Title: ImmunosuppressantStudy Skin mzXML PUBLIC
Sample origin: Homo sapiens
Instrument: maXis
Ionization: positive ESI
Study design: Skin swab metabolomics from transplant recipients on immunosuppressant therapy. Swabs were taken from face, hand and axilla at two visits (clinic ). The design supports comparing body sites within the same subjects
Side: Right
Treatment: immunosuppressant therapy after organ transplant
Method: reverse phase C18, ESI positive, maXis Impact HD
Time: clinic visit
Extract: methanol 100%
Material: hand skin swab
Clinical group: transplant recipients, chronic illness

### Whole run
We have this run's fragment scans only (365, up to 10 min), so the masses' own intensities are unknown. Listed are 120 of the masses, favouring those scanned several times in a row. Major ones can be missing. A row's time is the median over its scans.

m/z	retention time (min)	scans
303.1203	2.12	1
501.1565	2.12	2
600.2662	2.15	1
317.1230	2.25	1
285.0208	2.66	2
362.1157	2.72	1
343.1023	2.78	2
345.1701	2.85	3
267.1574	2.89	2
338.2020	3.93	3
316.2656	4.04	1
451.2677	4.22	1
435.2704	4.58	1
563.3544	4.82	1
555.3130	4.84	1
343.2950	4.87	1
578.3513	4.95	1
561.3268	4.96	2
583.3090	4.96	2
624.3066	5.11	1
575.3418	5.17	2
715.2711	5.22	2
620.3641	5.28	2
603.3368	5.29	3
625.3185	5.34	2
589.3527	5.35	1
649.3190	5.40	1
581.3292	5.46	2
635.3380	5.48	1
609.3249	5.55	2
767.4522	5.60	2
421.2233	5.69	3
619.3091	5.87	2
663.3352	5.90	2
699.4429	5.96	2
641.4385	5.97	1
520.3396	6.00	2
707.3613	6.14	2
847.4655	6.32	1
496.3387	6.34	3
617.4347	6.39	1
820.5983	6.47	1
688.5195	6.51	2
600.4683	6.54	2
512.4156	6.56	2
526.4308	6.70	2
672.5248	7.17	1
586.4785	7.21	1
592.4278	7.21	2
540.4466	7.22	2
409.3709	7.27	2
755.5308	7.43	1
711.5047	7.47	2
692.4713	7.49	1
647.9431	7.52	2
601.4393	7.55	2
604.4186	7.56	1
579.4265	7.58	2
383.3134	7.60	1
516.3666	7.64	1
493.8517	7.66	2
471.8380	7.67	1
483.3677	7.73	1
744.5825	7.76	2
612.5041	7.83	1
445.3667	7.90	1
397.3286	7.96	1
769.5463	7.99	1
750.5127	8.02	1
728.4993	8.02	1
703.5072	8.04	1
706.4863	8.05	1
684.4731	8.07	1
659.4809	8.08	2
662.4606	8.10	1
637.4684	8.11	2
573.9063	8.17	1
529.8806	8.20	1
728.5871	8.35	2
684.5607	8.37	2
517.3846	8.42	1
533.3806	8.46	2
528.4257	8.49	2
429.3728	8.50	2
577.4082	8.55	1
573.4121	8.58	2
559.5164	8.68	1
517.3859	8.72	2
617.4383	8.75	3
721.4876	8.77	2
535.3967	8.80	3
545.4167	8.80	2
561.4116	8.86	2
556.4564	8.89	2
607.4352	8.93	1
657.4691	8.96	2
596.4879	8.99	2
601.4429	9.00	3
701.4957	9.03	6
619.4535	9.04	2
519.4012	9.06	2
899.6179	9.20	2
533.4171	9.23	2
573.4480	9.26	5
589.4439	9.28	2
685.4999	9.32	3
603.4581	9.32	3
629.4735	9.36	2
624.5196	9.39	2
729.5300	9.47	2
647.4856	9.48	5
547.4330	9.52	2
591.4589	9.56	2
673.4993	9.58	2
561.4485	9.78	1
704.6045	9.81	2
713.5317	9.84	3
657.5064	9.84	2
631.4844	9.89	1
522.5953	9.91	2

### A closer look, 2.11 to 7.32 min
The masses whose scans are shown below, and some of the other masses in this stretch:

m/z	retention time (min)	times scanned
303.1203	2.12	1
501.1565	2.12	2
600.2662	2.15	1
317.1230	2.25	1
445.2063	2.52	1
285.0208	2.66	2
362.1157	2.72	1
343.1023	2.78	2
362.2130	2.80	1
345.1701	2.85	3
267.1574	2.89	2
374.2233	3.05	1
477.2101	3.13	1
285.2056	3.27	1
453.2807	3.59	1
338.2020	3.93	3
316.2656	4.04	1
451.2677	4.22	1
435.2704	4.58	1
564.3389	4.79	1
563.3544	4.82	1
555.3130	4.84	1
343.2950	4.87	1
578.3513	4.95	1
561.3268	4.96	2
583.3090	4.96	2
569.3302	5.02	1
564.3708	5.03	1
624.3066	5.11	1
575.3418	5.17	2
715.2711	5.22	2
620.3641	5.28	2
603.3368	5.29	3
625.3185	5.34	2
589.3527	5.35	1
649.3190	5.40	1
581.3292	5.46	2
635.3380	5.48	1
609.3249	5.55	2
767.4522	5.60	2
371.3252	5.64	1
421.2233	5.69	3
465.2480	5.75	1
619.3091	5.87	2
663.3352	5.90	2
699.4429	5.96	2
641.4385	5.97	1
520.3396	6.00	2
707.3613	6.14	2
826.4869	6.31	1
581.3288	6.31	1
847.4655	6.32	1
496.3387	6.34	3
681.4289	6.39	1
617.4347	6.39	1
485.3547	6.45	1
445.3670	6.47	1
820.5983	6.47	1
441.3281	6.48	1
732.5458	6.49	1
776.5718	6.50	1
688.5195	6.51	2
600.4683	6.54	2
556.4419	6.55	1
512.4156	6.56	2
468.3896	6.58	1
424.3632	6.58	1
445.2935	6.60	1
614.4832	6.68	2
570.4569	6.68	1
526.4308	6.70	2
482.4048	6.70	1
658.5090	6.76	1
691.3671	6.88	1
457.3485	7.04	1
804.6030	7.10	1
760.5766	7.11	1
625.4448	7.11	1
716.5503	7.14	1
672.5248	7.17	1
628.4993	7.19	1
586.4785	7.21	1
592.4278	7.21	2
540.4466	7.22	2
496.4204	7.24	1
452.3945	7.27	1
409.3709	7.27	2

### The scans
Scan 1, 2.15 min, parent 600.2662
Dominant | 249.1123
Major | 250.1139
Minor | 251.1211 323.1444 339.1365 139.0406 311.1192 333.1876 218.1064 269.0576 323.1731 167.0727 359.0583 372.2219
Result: Ion C28H42NO13+, likely [M+NH4]+ of C28H38O13; structure open.
Peak formulas, by exact mass: m/z 372.2219 C15H34NO9+; m/z 323.1444 C24H19O+; m/z 249.1123 C14H17O4+

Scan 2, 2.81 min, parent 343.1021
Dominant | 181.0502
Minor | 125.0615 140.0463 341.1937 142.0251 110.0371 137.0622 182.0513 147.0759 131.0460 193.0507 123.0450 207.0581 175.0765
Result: The ion is C15H19O9+.
Peak formulas, by exact mass: m/z 193.0507 C10H9O4+ loss of C5H10O5; m/z 181.0502 C9H9O4+ loss of C6H10O5; m/z 175.0765 C11H11O2+ loss of C4H8O7; m/z 140.0463 C7H8O3+•; m/z 123.0450 C7H7O2+

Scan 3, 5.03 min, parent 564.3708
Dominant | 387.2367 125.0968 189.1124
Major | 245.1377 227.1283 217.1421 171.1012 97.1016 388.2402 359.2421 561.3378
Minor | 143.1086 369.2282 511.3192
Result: Ion C28H54NO10+, likely [M+NH4]+ of C28H50O10; structure open.
Peak formulas, by exact mass: m/z 387.2367 C20H35O7+ loss of C8H19NO3; m/z 359.2421 C19H35O6+; m/z 245.1377 C12H21O5+; m/z 227.1283 C12H19O4+; m/z 189.1124 C9H17O4+; m/z 171.1012 C9H15O3+; m/z 125.0968 C8H13O+; m/z 97.1016 C7H13+

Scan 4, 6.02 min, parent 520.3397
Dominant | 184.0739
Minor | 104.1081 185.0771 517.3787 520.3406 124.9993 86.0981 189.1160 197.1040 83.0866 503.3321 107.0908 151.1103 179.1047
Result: Lipid: LPC 18:2 (C26H50NO7P, [M+H]+).
Peak formulas, by exact mass: m/z 520.3406 C26H51NO7P+ (precursor); m/z 184.0739 C5H15NO4P+; m/z 124.9993 C2H6O4P+; m/z 104.1081 C5H14NO+; m/z 83.0866 C6H11+

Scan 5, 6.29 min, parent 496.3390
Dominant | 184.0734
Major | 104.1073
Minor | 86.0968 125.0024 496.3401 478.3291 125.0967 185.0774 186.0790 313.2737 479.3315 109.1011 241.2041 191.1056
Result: LPC 16:0, C24H50NO7P, [M+H]+; lysophosphatidylcholine by its class-specific fragments.
Peak formulas, by exact mass: m/z 496.3401 C24H51NO7P+ (precursor); m/z 478.3291 C24H49NO6P+ loss of H2O; m/z 313.2737 C19H37O3+ loss of C5H14NO4P; m/z 191.1056 C12H15O2+; m/z 184.0734 C5H15NO4P+; m/z 125.0967 C8H13O+; m/z 109.1011 C8H13+; m/z 104.1073 C5H14NO+; m/z 86.0968 C5H12N+

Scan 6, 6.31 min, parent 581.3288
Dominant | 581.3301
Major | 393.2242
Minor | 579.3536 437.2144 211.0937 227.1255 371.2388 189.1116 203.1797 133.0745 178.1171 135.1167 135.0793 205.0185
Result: Ion formula probably C29H50NaO10+. This scan alone may not settle the call.

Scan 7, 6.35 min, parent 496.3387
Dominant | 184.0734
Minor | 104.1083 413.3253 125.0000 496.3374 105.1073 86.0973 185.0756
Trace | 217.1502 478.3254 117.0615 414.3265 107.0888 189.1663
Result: [M+H]+ of LPC 16:0, C24H50NO7P (rule-based lipid annotation).
Peak formulas, by exact mass: m/z 496.3374 C24H51NO7P+ (precursor); m/z 184.0734 C5H15NO4P+; m/z 125.0000 C2H6O4P+; m/z 86.0973 C5H12N+

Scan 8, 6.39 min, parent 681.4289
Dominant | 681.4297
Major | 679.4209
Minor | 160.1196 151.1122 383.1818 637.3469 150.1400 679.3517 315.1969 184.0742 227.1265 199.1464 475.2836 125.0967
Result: Low-mass fragments fit 151.1122 C10H15O+, 125.0967 C8H13O+.

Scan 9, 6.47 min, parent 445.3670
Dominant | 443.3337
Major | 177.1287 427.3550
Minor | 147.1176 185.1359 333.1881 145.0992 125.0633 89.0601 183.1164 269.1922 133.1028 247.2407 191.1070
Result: Ion formula probably C29H49O3+.

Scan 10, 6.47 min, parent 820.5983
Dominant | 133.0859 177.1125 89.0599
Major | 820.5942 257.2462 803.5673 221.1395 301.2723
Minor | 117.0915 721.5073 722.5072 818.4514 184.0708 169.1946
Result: Ion formula probably C40H86NO15+.
Peak formulas, by exact mass: m/z 820.5942 C40H86NO15+ (precursor); m/z 722.5072 C37H72NO12+; m/z 721.5073 C38H73O12+; m/z 301.2723 C18H37O3+; m/z 257.2462 C16H33O2+; m/z 221.1395 C10H21O5+; m/z 177.1125 C8H17O4+; m/z 169.1946 C12H25+; m/z 133.0859 C6H13O3+; m/z 117.0915 C6H13O2+; m/z 89.0599 C4H9O2+

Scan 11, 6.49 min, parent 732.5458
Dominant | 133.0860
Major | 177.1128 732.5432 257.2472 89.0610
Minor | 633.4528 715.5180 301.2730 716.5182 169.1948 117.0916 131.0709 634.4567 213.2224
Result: Ion C36H78NO13+, likely [M+NH4]+ of C36H74O13; structure open.
Chance of each structure for C36H74O13 [M+NH4]+: CCCCCCCCCCCCOCCOCCOCCOCCOCCOCCOCCOCCOCCOCCOCCOCCO 0.48; CCCCCCOCCOCCOCCOCCOCCOCCOCCOCCOCCOCCOCCOCCOCCCCCC 0.05; CCCCCCCOCCOCCOCCOCCOCCOCCOCCOCCOCCOCCOCCOCCOCCCCC 0.04; not listed 0.43
Peak formulas, by exact mass: m/z 732.5432 C36H78NO13+ (precursor); m/z 716.5182 C35H74NO13+ loss of CH4; m/z 715.5180 C36H75O13+ loss of NH3; m/z 634.4567 C33H64NO10+; m/z 301.2730 C18H37O3+; m/z 257.2472 C16H33O2+; m/z 213.2224 C14H29O+; m/z 177.1128 C8H17O4+; m/z 169.1948 C12H25+; m/z 133.0860 C6H13O3+; m/z 131.0709 C6H11O3+; m/z 117.0916 C6H13O2+

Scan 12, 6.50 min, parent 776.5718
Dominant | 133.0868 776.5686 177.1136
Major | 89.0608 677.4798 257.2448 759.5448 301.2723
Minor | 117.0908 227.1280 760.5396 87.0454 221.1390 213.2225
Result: [M+NH4]+ of C38H78O14; a weak lead is CCCCCCCCCCCCOCCOCCOCCOCCOCCOCCOCCOCCOCCOCCOCCOCCOCCO or something close to it.
Chance of each structure for C38H78O14 [M+NH4]+: CCCCCCCCCCCCOCCOCCOCCOCCOCCOCCOCCOCCOCCOCCOCCOCCOCCO 0.37; not listed 0.63
Peak formulas, by exact mass: m/z 776.5686 C38H82NO14+ (precursor); m/z 760.5396 C37H78NO14+ loss of CH4; m/z 759.5448 C38H79O14+ loss of NH3; m/z 677.4798 C36H69O11+; m/z 301.2723 C18H37O3+; m/z 227.1280 C12H19O4+; m/z 221.1390 C10H21O5+; m/z 213.2225 C14H29O+; m/z 133.0868 C6H13O3+; m/z 117.0908 C6H13O2+; m/z 89.0608 C4H9O2+

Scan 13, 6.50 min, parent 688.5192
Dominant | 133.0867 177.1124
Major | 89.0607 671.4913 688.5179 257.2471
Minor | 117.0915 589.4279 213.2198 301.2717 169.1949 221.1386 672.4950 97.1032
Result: Ion C34H74NO12+, likely [M+NH4]+ of C34H70O12; structure open.
Chance of each structure for C34H70O12 [M+NH4]+: CCCCCCCCCCCCOCCOCCOCCOCCOCCOCCOCCOCCOCCOCCOCCO 0.48; not listed 0.52
Peak formulas, by exact mass: m/z 688.5179 C34H74NO12+ (precursor); m/z 671.4913 C34H71O12+ loss of NH3; m/z 589.4279 C32H61O9+; m/z 257.2471 C16H33O2+; m/z 221.1386 C10H21O5+; m/z 177.1124 C8H17O4+; m/z 169.1949 C12H25+; m/z 133.0867 C6H13O3+; m/z 117.0915 C6H13O2+; m/z 89.0607 C4H9O2+

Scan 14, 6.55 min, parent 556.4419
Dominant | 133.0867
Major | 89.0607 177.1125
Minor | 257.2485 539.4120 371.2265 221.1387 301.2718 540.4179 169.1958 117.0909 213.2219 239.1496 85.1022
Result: [M+NH4]+ of C28H58O9; a weak lead is Octaethylene glycol monododecyl ether, CCCCCCCCCCCCOCCOCCOCCOCCOCCOCCOCCOCCO or something close to it.
Peak formulas, by exact mass: m/z 539.4120 C28H59O9+ loss of NH3; m/z 371.2265 C16H35O9+ loss of C12H27N; m/z 257.2485 C16H33O2+; m/z 239.1496 C10H23O6+; m/z 221.1387 C10H21O5+; m/z 213.2219 C14H29O+; m/z 177.1125 C8H17O4+; m/z 169.1958 C12H25+; m/z 133.0867 C6H13O3+; m/z 117.0909 C6H13O2+; m/z 89.0607 C4H9O2+; m/z 85.1022 C6H13+

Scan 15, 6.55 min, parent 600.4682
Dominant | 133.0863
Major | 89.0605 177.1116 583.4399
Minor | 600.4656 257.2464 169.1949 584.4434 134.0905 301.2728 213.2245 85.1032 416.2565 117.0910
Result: Level 3: C30H62O10 | [M+NH4]+ | Polidocanol or isomer | O(CCOCCO)CCOCCOCCOCCOCCOCCOCCOCCCCCCCCCCCC Branching and double-bond position are not determined by this spectrum.
Peak formulas, by exact mass: m/z 600.4656 C30H66NO10+ (precursor); m/z 583.4399 C30H63O10+ loss of NH3; m/z 301.2728 C18H37O3+; m/z 257.2464 C16H33O2+; m/z 177.1116 C8H17O4+; m/z 169.1949 C12H25+; m/z 133.0863 C6H13O3+; m/z 117.0910 C6H13O2+; m/z 89.0605 C4H9O2+

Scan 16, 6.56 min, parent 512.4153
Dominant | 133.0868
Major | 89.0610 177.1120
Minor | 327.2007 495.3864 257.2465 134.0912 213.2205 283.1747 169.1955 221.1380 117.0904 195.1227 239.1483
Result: [M+NH4]+ of C26H54O8; a weak lead is Dodecylheptaglycol, CCCCCCCCCCCCOCCOCCOCCOCCOCCOCCOCCO or something close to it. This scan alone may not settle the call.
Chance of each structure for C26H54O8 [M+NH4]+: Dodecylheptaglycol, CCCCCCCCCCCCOCCOCCOCCOCCOCCOCCOCCO 0.39; not listed 0.61
Peak formulas, by exact mass: m/z 495.3864 C26H55O8+ loss of NH3; m/z 327.2007 C14H31O8+ loss of C12H27N; m/z 283.1747 C12H27O7+; m/z 257.2465 C16H33O2+; m/z 239.1483 C10H23O6+; m/z 221.1380 C10H21O5+; m/z 213.2205 C14H29O+; m/z 195.1227 C8H19O5+; m/z 177.1120 C8H17O4+; m/z 169.1955 C12H25+; m/z 133.0868 C6H13O3+; m/z 117.0904 C6H13O2+

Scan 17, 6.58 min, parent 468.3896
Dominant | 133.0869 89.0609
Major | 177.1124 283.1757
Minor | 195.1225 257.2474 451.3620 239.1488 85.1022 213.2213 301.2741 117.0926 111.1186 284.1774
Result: Ion C24H54NO7+, likely [M+NH4]+ of C24H50O7; structure open.
Chance of each structure for C24H50O7 [M+NH4]+: Hexaethylene glycol monododecyl ether, CCCCCCCCCCCCOCCOCCOCCOCCOCCOCCO 0.38; CCCCCCCCCCC(C)OCCOCCOCCOCCOCCOCCO (in silico) 0.05; not listed 0.57
Peak formulas, by exact mass: m/z 451.3620 C24H51O7+ loss of NH3; m/z 283.1757 C12H27O7+ loss of C12H27N; m/z 257.2474 C16H33O2+; m/z 239.1488 C10H23O6+; m/z 213.2213 C14H29O+; m/z 195.1225 C8H19O5+; m/z 85.1022 C6H13+

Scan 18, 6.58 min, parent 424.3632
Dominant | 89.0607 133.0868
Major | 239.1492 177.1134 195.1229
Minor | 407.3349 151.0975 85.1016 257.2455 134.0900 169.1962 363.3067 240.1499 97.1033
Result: Likely Laureth-5, CCCCCCCCCCCCOCCOCCOCCOCCOCCO or a close isomer (C22H46O6, [M+NH4]+).
Peak formulas, by exact mass: m/z 407.3349 C22H47O6+ loss of NH3; m/z 239.1492 C10H23O6+ loss of C12H27N; m/z 195.1229 C8H19O5+; m/z 169.1962 C12H25+; m/z 151.0975 C6H15O4+; m/z 85.1016 C6H13+

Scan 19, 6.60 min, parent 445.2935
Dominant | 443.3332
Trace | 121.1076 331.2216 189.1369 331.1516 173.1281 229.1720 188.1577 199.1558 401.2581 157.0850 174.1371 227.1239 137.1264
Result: Elutes with scan 18, and the two masses fit one molecule, C22H46O6, as [M+NH4]+ there and [M+K]+ here. That would make the ion C22H46KO6+.

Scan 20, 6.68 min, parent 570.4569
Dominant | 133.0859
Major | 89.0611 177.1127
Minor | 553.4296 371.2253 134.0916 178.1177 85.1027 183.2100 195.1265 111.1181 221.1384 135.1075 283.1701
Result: Ion formula probably C29H64NO9+.
Chance of each structure for C29H60O9 [M+NH4]+: CCCCCCCCCCCCCOCCOCCOCCOCCOCCOCCOCCOCCO 0.14; not listed 0.86
Peak formulas, by exact mass: m/z 553.4296 C29H61O9+ loss of NH3; m/z 221.1384 C10H21O5+; m/z 195.1265 C11H17NO2+•; m/z 183.2100 C13H27+; m/z 177.1127 C8H17O4+; m/z 133.0859 C6H13O3+

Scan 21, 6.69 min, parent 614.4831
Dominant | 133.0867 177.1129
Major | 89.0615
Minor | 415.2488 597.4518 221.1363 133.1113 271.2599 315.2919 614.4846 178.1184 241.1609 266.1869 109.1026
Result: The ion is C31H68NO10+. This scan alone may not settle the call.

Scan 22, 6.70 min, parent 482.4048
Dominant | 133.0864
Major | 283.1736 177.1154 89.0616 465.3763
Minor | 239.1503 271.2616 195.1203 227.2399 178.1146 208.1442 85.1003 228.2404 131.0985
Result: The ion is C25H56NO7+. This scan alone may not settle the call.
Peak formulas, by exact mass: m/z 465.3763 C25H53O7+ loss of NH3; m/z 283.1736 C12H27O7+ loss of C13H29N; m/z 239.1503 C10H23O6+; m/z 177.1154 C11H15NO+•; m/z 85.1003 C6H13+

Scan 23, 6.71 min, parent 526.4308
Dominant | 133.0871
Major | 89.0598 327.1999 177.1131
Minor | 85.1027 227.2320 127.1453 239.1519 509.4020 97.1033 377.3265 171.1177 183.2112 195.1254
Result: Ion formula probably C27H60NO8+. This scan alone may not settle the call.
Peak formulas, by exact mass: m/z 509.4020 C27H57O8+ loss of NH3; m/z 377.3265 C21H45O5+ loss of C6H15NO3; m/z 327.1999 C14H31O8+ loss of C13H29N; m/z 239.1519 C13H21NO3+•; m/z 183.2112 C13H27+; m/z 171.1177 C13H15+

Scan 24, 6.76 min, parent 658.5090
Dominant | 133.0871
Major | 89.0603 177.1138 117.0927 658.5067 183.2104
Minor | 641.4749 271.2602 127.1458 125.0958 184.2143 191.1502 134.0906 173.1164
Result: Ion formula probably C33H72NO11+.

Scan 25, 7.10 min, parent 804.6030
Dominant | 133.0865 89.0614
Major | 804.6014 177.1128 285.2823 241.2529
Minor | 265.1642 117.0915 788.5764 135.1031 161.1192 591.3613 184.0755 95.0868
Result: Ion formula probably C40H86NO14+.
Chance of each structure for C40H82O14 [M+NH4]+: CCCCCCCCCCCCCCOCCOCCOCCOCCOCCOCCOCCOCCOCCOCCOCCOCCOCCO 0.30; not listed 0.70
Peak formulas, by exact mass: m/z 804.6014 C40H86NO14+ (precursor); m/z 788.5764 C39H82NO14+ loss of CH4; m/z 591.3613 C26H55O14+; m/z 265.1642 C12H25O6+; m/z 241.2529 C16H33O+; m/z 184.0755 C12H10NO+; m/z 177.1128 C8H17O4+; m/z 161.1192 C11H15N+•; m/z 133.0865 C6H13O3+; m/z 117.0915 C6H13O2+

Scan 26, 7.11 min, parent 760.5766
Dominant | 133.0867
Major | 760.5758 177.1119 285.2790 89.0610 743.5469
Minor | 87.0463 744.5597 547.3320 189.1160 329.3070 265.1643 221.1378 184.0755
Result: Ion C38H82NO13+, likely [M+NH4]+ of C38H78O13; structure open.
Chance of each structure for C38H78O13 [M+NH4]+: CCCCCCCCCCCCCCOCCOCCOCCOCCOCCOCCOCCOCCOCCOCCOCCOCCO 0.29; not listed 0.71
Peak formulas, by exact mass: m/z 760.5758 C38H82NO13+ (precursor); m/z 547.3320 C24H51O13+; m/z 329.3070 C20H41O3+; m/z 285.2790 C18H37O2+; m/z 265.1643 C12H25O6+; m/z 221.1378 C10H21O5+; m/z 189.1160 C12H15NO+•; m/z 184.0755 C12H10NO+; m/z 177.1119 C8H17O4+; m/z 133.0867 C6H13O3+

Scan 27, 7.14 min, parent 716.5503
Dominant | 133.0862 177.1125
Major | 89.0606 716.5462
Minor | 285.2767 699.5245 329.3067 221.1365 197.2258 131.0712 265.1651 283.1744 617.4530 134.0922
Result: [M+NH4]+ of C36H74O12; a weak lead is CCCCCCCCCCCCCCOCCOCCOCCOCCOCCOCCOCCOCCOCCOCCOCCO or something close to it.
Chance of each structure for C36H74O12 [M+NH4]+: CCCCCCCCCCCCCCOCCOCCOCCOCCOCCOCCOCCOCCOCCOCCOCCO 0.40; CCCCCCCCCCCCOCC(CC)OCCOCCOCCOCCOCCOCCOCCOCCOCCOCCO 0.05; not listed 0.55
Peak formulas, by exact mass: m/z 716.5462 C36H78NO12+ (precursor); m/z 699.5245 C36H75O12+ loss of NH3; m/z 329.3067 C20H41O3+; m/z 283.1744 C12H27O7+; m/z 265.1651 C12H25O6+; m/z 197.2258 C14H29+; m/z 177.1125 C8H17O4+; m/z 133.0862 C6H13O3+; m/z 131.0712 C6H11O3+; m/z 89.0606 C4H9O2+

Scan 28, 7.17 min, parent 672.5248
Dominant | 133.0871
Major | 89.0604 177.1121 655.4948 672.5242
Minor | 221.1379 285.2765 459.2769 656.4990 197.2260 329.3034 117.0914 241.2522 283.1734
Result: Ion C34H74NO11+, likely [M+NH4]+ of C34H70O11; structure open.

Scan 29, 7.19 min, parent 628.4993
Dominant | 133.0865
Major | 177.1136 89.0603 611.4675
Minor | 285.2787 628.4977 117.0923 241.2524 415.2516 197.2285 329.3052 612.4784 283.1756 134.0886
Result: Ion C32H70NO10+, likely [M+NH4]+ of C32H66O10; structure open. Class: Organooxygen compounds.
Chance of each structure for C32H66O10 [M+NH4]+: CCCCCCCCCCCCCCOCCOCCOCCOCCOCCOCCOCCOCCOCCO 0.47; not listed 0.53
Peak formulas, by exact mass: m/z 628.4977 C32H70NO10+ (precursor); m/z 415.2516 C18H39O10+; m/z 329.3052 C20H41O3+; m/z 285.2787 C18H37O2+; m/z 283.1756 C12H27O7+; m/z 241.2524 C16H33O+; m/z 133.0865 C6H13O3+; m/z 89.0603 C4H9O2+

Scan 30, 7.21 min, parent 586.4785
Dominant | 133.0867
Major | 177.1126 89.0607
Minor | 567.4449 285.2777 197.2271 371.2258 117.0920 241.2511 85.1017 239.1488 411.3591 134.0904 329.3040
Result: Low-mass fragments fit 133.0867 C6H13O3+, 117.0920 C6H13O2+, 89.0607 C4H9O2+, 85.1017 C6H13+.

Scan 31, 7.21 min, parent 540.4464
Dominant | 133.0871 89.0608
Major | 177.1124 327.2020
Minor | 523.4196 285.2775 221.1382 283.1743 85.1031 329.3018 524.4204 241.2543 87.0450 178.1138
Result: Ion formula probably C28H62NO8+. This scan alone may not settle the call.

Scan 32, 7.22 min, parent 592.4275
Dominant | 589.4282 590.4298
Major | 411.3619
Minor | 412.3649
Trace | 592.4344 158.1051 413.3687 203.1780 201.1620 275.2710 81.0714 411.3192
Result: Ion formula probably C35H59O7+. What was isolated is the M+1 isotope of that ion.

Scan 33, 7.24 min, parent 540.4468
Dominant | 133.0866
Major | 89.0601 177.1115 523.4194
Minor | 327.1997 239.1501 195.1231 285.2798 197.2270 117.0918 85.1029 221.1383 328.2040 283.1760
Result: Ion C28H62NO8+, likely [M+NH4]+ of C28H58O8; structure open.
Chance of each structure for C28H58O8 [M+NH4]+: CCCCCCCCCCCCCCOCCOCCOCCOCCOCCOCCOCCO 0.52; not listed 0.48
Peak formulas, by exact mass: m/z 523.4194 C28H59O8+ loss of NH3; m/z 327.1997 C14H31O8+; m/z 285.2798 C18H37O2+; m/z 283.1760 C12H27O7+; m/z 239.1501 C10H23O6+; m/z 197.2270 C14H29+; m/z 195.1231 C8H19O5+; m/z 117.0918 C6H13O2+

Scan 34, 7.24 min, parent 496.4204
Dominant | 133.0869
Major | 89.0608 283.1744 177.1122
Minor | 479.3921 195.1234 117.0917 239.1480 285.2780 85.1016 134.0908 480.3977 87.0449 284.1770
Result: [M+NH4]+ of C26H54O7; a weak lead is 3,6,9,12,15,18-Hexaoxadotriacontan-1-ol, CCCCCCCCCCCCCCOCCOCCOCCOCCOCCOCCO or something close to it.
Peak formulas, by exact mass: m/z 479.3921 C26H55O7+ loss of NH3; m/z 283.1744 C12H27O7+; m/z 239.1480 C10H23O6+; m/z 195.1234 C8H19O5+; m/z 117.0917 C6H13O2+; m/z 87.0449 C4H7O2+; m/z 85.1016 C6H13+

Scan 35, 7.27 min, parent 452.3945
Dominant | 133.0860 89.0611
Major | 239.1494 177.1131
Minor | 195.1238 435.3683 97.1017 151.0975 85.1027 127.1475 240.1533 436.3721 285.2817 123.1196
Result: Ion C24H54NO6+, likely [M+NH4]+ of C24H50O6; structure open.
Peak formulas, by exact mass: m/z 435.3683 C24H51O6+ loss of NH3; m/z 239.1494 C10H23O6+; m/z 195.1238 C8H19O5+; m/z 151.0975 C6H15O4+; m/z 127.1475 C9H19+; m/z 97.1017 C7H13+

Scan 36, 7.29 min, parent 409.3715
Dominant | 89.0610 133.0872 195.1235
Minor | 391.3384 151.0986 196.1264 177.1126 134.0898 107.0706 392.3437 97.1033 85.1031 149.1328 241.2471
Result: Low-mass fragments fit 149.1328 C11H17+, 107.0706 C4H11O3+.

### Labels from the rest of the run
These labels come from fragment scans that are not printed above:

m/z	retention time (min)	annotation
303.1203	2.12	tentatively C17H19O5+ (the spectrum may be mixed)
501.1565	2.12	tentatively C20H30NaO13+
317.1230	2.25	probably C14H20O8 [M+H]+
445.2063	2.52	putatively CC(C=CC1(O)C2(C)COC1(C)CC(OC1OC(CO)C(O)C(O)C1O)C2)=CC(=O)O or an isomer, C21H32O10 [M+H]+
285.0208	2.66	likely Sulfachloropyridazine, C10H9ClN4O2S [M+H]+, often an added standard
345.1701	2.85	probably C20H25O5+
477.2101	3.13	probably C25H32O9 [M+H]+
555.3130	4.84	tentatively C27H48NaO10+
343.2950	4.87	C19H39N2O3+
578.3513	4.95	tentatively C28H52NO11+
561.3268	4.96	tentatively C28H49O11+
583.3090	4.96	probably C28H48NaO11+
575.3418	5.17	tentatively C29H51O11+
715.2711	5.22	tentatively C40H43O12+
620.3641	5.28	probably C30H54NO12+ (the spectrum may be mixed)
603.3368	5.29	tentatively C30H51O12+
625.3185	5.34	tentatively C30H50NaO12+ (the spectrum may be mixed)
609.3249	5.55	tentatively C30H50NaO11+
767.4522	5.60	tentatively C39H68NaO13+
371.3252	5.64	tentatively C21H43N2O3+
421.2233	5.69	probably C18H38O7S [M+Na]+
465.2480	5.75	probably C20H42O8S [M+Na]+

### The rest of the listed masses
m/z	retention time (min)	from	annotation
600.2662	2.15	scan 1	probably C28H38O13 [M+NH4]+
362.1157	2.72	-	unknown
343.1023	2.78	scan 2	C15H19O9+
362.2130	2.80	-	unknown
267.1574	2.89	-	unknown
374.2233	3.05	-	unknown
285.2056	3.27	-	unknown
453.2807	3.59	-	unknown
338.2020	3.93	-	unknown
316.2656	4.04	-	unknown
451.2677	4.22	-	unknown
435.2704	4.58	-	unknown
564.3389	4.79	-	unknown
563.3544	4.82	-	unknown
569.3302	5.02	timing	probably [M+Na]+ of the molecule that gives 564.3708 (C28H50O10)
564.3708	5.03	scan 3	probably C28H50O10 [M+NH4]+
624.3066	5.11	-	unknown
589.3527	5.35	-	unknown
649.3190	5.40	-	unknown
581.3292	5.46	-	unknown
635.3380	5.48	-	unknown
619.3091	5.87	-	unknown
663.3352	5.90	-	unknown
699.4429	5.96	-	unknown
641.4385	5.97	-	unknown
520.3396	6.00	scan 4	LPC 18:2, C26H50NO7P [M+H]+
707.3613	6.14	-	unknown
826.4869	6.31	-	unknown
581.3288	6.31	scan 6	tentatively C29H50NaO10+
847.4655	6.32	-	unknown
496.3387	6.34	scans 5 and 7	LPC 16:0, C24H50NO7P [M+H]+
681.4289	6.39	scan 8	unknown
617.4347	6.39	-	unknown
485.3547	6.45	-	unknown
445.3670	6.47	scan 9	tentatively C29H49O3+
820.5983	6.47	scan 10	tentatively C40H86NO15+
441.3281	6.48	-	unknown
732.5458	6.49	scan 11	probably C36H74O13 [M+NH4]+
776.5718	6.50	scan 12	tentatively CCCCCCCCCCCCOCCOCCOCCOCCOCCOCCOCCOCCOCCOCCOCCOCCOCCO or an isomer, C38H78O14 [M+NH4]+, usually a lab contaminant
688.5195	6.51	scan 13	probably C34H70O12 [M+NH4]+
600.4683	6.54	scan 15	tentatively Polidocanol or an isomer, C30H62O10 [M+NH4]+, usually a lab contaminant
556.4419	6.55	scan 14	tentatively Octaethylene glycol monododecyl ether or an isomer, C28H58O9 [M+NH4]+, usually a lab contaminant
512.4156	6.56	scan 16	tentatively Dodecylheptaglycol or an isomer, C26H54O8 [M+NH4]+, usually a lab contaminant
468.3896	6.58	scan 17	probably C24H50O7 [M+NH4]+, in a PEG-type series, so probably a contaminant
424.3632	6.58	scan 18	likely Laureth-5 or an isomer, C22H46O6 [M+NH4]+, usually a lab contaminant
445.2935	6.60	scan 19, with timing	probably [M+K]+ of the molecule that gives 424.3632 (likely Laureth-5 or an isomer), usually a lab contaminant
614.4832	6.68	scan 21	probably C31H68NO10+
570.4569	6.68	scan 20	tentatively C29H64NO9+
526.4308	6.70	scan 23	tentatively C27H60NO8+
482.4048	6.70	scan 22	probably C25H56NO7+
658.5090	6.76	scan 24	tentatively C33H72NO11+
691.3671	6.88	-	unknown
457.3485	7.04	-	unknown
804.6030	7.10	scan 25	tentatively C40H86NO14+
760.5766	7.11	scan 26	probably C38H78O13 [M+NH4]+
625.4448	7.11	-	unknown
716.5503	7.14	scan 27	tentatively CCCCCCCCCCCCCCOCCOCCOCCOCCOCCOCCOCCOCCOCCOCCOCCO or an isomer, C36H74O12 [M+NH4]+, usually a lab contaminant
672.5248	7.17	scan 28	probably C34H70O11 [M+NH4]+
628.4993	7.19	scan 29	probably C32H66O10 [M+NH4]+
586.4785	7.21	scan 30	unknown
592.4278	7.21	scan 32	perhaps an isotope peak of C35H59O7+
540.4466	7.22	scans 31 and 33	probably C28H58O8 [M+NH4]+
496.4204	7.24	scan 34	tentatively 3,6,9,12,15,18-Hexaoxadotriacontan-1-ol or an isomer, C26H54O7 [M+NH4]+, usually a lab contaminant
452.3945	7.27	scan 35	probably C24H50O6 [M+NH4]+
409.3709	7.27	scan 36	unknown

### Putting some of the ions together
- At 5.03 min, 2 masses probably come from one molecule, C28H50O10: 564.3708 [M+NH4]+ and 569.3302 [M+Na]+.
- At 6.58 min, 2 masses probably come from one molecule, likely Laureth-5 or an isomer (C22H46O6), usually a lab contaminant: 424.3632 [M+NH4]+ and 445.2935 [M+K]+.